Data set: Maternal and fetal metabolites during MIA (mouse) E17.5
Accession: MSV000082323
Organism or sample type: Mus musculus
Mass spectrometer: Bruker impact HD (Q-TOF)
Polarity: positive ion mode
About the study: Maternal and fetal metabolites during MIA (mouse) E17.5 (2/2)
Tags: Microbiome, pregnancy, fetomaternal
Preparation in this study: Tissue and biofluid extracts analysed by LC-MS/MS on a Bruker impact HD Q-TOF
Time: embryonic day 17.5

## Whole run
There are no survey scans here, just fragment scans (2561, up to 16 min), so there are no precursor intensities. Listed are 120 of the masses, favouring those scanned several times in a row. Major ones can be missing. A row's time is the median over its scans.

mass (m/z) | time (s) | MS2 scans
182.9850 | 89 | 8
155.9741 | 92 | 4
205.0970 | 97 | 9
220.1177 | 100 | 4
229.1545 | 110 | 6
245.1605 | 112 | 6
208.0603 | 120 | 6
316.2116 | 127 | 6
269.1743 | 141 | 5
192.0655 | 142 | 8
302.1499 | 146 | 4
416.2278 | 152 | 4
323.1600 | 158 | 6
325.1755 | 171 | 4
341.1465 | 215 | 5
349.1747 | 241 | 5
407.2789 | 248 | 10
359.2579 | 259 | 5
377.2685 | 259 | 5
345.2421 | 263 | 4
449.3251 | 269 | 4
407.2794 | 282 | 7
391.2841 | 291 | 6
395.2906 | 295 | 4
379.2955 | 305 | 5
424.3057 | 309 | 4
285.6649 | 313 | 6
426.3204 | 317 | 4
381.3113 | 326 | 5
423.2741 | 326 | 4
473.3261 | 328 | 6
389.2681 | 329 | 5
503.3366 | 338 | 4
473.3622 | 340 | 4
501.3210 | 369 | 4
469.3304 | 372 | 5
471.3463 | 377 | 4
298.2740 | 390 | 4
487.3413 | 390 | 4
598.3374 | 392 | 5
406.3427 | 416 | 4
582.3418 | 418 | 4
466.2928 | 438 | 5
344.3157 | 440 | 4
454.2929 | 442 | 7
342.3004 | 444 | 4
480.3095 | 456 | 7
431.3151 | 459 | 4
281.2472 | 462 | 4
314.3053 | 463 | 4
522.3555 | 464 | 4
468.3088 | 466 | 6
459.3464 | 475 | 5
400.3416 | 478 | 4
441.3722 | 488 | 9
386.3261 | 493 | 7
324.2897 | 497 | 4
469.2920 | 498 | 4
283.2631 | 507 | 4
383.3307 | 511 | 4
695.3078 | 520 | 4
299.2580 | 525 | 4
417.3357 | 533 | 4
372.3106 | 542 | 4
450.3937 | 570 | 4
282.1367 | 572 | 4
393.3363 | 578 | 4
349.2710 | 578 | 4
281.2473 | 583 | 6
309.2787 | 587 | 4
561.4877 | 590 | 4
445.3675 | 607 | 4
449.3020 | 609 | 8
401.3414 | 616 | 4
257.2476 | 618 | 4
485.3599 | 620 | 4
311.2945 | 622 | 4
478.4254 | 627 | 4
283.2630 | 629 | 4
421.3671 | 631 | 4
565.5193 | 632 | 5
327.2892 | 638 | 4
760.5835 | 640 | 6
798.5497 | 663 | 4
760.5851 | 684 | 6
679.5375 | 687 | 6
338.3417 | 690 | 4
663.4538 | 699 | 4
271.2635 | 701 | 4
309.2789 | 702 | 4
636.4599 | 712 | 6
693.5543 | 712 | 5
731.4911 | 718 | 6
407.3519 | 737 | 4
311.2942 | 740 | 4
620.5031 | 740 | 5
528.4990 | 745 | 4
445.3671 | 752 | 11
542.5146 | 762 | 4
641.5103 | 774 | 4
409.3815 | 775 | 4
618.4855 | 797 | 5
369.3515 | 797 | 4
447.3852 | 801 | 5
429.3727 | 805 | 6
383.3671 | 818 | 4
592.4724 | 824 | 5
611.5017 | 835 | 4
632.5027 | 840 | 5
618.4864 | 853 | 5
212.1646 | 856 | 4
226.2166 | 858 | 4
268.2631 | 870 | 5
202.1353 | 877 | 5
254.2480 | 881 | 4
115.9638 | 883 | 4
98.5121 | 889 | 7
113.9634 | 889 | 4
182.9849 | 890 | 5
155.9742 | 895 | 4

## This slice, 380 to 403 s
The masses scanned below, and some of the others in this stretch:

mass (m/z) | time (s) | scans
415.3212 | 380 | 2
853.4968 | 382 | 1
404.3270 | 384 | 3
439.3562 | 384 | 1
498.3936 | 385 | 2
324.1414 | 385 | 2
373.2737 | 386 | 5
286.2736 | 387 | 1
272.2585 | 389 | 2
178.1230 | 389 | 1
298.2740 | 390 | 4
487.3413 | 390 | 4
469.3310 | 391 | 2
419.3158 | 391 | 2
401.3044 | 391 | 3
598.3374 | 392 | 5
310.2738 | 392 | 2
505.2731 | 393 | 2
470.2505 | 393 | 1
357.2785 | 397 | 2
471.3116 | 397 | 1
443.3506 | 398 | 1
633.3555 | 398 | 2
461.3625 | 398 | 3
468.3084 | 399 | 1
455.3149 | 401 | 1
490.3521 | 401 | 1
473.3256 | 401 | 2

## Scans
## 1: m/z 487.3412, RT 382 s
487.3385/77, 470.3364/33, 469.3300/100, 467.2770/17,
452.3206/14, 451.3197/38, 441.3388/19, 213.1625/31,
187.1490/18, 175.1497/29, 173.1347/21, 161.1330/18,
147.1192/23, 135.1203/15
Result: Ion formula C30H47O5+; adduct and structure open.

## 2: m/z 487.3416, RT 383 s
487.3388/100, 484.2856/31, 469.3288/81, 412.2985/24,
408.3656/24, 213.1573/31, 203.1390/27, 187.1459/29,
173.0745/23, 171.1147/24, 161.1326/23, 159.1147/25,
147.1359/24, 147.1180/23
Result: Ion formula C30H47O5+; adduct and structure open.

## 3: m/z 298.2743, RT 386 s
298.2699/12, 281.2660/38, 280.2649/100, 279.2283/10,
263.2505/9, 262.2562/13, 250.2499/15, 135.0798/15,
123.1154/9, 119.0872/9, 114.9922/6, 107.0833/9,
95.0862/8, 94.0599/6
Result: Ion formula probably C18H36NO2+.

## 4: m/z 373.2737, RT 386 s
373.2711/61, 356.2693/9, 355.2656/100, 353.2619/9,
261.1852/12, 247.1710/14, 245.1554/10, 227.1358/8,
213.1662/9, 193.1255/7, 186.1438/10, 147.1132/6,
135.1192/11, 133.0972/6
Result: Ion formula C24H37O3+; adduct and structure open.

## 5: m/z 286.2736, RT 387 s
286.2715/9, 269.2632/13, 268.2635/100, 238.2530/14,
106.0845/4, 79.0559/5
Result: Likely formula C17H35NO2 ([M+H]+, ion C17H36NO2+). A better scan would help confirm this.
Peaks: 286.2715 C17H36NO2+ precursor; 268.2635 C17H34NO+ (H2O lost); 238.2530 C16H32N+ (CH4O2 lost)

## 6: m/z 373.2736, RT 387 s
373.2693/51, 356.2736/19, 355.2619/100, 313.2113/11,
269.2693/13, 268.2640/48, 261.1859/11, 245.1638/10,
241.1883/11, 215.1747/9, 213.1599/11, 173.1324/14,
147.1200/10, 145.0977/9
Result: Mass differences fit H2O to 355.2619. Fragments with one fitting formula: 173.1324 C13H17+. No formula scored well. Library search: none.

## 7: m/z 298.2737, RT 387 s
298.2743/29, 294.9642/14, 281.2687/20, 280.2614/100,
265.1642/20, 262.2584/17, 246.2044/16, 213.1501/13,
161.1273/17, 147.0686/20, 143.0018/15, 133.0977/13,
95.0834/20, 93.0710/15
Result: Likely formula C18H35NO2 ([M+H]+, ion C18H36NO2+).

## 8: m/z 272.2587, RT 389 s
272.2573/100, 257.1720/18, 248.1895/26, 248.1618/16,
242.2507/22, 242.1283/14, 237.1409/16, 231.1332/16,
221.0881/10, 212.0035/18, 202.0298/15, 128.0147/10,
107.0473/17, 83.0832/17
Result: Ion formula probably C16H34NO2+. Much of the strong signal is not assigned to this ion.

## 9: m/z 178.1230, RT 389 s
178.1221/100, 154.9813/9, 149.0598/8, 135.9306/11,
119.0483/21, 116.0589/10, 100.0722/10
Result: Ion formula probably C11H16NO+. A better scan would help confirm this.

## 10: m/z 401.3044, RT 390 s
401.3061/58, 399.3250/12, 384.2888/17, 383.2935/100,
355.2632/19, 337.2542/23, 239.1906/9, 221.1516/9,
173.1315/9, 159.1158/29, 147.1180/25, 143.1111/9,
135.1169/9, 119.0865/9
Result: Ion formula C26H41O3+; adduct and structure open. Class: Steroids and steroid derivatives.
Peaks: 401.3061 C26H41O3+ precursor; 383.2935 C26H39O2+ (H2O lost); 355.2632 C24H35O2+ (C2H6O lost); 173.1315 C13H17+; 159.1158 C12H15+; 135.1169 C10H15+

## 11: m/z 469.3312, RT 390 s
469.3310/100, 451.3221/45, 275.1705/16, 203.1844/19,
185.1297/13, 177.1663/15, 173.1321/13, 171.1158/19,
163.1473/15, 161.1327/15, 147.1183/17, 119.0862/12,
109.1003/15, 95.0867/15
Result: Ion formula C30H45O4+; adduct and structure open.

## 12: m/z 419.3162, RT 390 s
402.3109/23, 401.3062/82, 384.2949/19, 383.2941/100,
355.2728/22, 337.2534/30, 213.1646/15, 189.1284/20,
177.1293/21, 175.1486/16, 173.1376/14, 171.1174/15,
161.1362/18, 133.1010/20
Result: Ion formula C26H43O4+; adduct and structure open.

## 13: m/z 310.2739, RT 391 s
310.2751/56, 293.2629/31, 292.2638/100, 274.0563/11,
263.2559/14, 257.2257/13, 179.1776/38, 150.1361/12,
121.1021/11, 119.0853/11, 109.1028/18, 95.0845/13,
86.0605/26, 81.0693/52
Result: Ion formula C19H36NO2+; adduct and structure open.
Peaks: 310.2751 C19H36NO2+ precursor; 292.2638 C19H34NO+ (H2O lost); 257.2257 C19H29+ (2 H2O + NH3 lost); 119.0853 C9H11+; 95.0845 C7H11+; 86.0605 C4H8NO+; 81.0693 C6H9+

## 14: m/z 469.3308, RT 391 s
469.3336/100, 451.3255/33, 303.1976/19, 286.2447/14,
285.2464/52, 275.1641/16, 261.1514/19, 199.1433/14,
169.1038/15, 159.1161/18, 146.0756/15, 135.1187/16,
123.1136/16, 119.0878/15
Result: Fragments with one fitting formula: 159.1161 C12H15+. No formula scored well. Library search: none.

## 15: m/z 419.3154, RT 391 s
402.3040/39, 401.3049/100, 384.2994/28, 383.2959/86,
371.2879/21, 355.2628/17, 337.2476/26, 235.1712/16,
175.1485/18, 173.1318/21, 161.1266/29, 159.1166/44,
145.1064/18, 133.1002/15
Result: Ion formula C26H43O4+; adduct and structure open.

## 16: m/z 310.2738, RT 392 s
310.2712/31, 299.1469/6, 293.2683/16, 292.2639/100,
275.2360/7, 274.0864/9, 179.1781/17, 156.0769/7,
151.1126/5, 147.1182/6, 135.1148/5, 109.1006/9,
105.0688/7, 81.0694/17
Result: Ion formula C19H36NO2+; adduct and structure open.
Peaks: 310.2712 C19H36NO2+ precursor; 292.2639 C19H34NO+ (H2O lost); 275.2360 C19H31O+ (H2O + NH3 lost); 109.1006 C8H13+; 81.0694 C6H9+

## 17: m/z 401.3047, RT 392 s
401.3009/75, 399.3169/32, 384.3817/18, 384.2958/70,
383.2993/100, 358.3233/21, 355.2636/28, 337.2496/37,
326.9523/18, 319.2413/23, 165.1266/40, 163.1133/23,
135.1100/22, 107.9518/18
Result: Mass differences fit C2H6O to 355.2636. No formula scored well. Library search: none.

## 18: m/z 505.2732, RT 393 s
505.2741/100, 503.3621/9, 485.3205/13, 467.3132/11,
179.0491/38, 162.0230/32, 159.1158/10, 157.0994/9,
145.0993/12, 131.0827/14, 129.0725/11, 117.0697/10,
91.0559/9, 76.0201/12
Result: Ion formula probably C27H41N2O5S+.

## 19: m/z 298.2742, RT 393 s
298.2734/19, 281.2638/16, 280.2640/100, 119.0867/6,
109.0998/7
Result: Ion formula C18H36NO2+; adduct and structure open.
Peaks: 298.2734 C18H36NO2+ precursor; 280.2640 C18H34NO+ (H2O lost)

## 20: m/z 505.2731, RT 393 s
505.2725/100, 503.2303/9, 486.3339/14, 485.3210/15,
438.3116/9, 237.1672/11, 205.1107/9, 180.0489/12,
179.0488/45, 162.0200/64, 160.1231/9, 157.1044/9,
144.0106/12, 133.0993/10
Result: No formula scored well. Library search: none.

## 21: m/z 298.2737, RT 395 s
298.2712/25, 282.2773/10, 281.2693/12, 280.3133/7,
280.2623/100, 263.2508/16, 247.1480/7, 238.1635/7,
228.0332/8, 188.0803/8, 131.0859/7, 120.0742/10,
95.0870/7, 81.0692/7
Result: Likely formula C18H35NO2 ([M+H]+, ion C18H36NO2+).
Peaks: 298.2712 C18H36NO2+ precursor; 280.2623 C18H34NO+ (H2O lost); 131.0859 C10H11+; 81.0692 C6H9+

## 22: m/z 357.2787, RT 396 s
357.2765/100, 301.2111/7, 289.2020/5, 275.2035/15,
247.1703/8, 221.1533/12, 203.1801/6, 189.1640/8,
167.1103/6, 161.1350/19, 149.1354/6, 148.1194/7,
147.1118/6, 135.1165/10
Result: Ion formula C24H37O2+; adduct and structure open.

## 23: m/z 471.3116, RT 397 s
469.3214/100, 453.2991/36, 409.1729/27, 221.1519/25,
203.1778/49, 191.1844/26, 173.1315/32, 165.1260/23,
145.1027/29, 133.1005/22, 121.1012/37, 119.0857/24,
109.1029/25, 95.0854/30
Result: Fragments with one fitting formula: 133.1005 C10H13+, 121.1012 C9H13+, 119.0857 C9H11+, 95.0854 C7H11+. No formula scored well. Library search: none.

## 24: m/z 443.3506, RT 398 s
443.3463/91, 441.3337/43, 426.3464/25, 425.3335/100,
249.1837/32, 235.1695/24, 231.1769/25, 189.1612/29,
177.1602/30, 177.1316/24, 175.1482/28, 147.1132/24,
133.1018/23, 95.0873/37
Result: Fragments with one fitting formula: 147.1132 C6H15N2O2+. No formula scored well. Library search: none.

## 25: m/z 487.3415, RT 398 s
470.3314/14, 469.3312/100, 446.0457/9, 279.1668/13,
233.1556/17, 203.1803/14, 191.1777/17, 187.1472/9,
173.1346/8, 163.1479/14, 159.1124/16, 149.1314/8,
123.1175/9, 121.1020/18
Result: Ion formula C30H47O5+; adduct and structure open.
Peaks: 469.3312 C30H45O4+ (H2O lost); 187.1472 C14H19+; 163.1479 C12H19+; 149.1314 C11H17+; 123.1175 C9H15+; 121.1020 C9H13+

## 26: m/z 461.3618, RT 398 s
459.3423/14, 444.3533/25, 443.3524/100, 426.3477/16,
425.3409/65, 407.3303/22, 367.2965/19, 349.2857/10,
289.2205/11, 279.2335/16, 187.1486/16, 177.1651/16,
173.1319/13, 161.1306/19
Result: Ion formula probably C29H49O4+. Another ion of the same compound would help confirm this.
Peaks: 443.3524 C29H47O3+ (H2O lost); 426.3477 C29H46O2+•; 425.3409 C29H45O2+ (2 H2O lost); 407.3303 C29H43O+ (3 H2O lost); 187.1486 C14H19+; 173.1319 C13H17+

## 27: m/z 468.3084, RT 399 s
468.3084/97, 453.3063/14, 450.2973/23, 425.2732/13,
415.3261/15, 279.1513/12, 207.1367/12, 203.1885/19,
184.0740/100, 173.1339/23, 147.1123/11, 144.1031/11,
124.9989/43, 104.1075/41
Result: Level 3: LPC 14:0 | C22H46NO7P | [M+H]+. The spectrum gives chain length, not branching or attachment site.
Peaks: 468.3084 C22H47NO7P+ precursor; 450.2973 C22H45NO6P+ (H2O lost); 184.0740 C5H15NO4P+; 124.9989 C2H6O4P+; 104.1075 C5H14NO+

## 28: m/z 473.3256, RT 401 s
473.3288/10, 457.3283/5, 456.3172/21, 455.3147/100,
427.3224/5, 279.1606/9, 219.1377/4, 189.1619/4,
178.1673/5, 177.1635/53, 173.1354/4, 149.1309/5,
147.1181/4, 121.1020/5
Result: Likely formula C29H44O5 ([M+H]+, ion C29H45O5+).
Peaks: 473.3288 C29H45O5+ precursor; 455.3147 C29H43O4+ (H2O lost); 219.1377 C14H19O2+; 177.1635 C13H21+; 121.1020 C9H13+

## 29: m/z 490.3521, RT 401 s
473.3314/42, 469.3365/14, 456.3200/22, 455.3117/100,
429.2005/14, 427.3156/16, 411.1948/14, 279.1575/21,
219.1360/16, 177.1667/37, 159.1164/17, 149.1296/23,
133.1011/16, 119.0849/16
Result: Elutes with scan 28, and together they fit one molecule, C29H44O5, as [M+H]+ there and [M+NH4]+ here. That would make the ion C29H48NO5+.

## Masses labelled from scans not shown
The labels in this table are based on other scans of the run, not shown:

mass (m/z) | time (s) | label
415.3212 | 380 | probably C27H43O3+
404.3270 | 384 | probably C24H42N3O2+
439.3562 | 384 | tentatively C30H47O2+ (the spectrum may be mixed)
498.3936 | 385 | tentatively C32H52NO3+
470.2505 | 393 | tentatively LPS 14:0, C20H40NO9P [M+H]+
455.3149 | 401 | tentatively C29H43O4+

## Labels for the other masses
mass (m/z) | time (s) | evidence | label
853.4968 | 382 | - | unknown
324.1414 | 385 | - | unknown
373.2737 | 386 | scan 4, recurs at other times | probably C24H37O3+ (perhaps background, or a peak's tail)
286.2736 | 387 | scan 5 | probably C17H35NO2 [M+H]+
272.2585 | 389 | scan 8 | tentatively C16H34NO2+ (the spectrum may be mixed)
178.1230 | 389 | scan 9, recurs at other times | tentatively C11H16NO+ (perhaps background, or a peak's tail)
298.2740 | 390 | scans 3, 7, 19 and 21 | probably C18H35NO2 [M+H]+
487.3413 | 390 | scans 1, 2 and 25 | probably C30H47O5+
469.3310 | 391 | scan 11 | probably C30H45O4+
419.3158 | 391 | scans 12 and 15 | probably C26H43O4+
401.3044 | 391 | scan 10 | C26H41O3+
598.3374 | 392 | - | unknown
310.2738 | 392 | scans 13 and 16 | C19H36NO2+
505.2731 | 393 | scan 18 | tentatively C27H41N2O5S+
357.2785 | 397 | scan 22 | probably C24H37O2+
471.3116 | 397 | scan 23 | unknown
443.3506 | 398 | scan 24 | unknown
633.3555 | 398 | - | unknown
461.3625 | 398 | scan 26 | tentatively C29H49O4+
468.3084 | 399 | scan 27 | LPC 14:0, C22H46NO7P [M+H]+
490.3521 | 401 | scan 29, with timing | probably [M+NH4]+ of the molecule that gives 473.3256 (C29H44O5)
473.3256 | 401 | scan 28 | probably C29H44O5 [M+H]+

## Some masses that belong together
- At 401 s, 2 masses probably come from one molecule, C29H44O5: 473.3256 [M+H]+ and 490.3521 [M+NH4]+.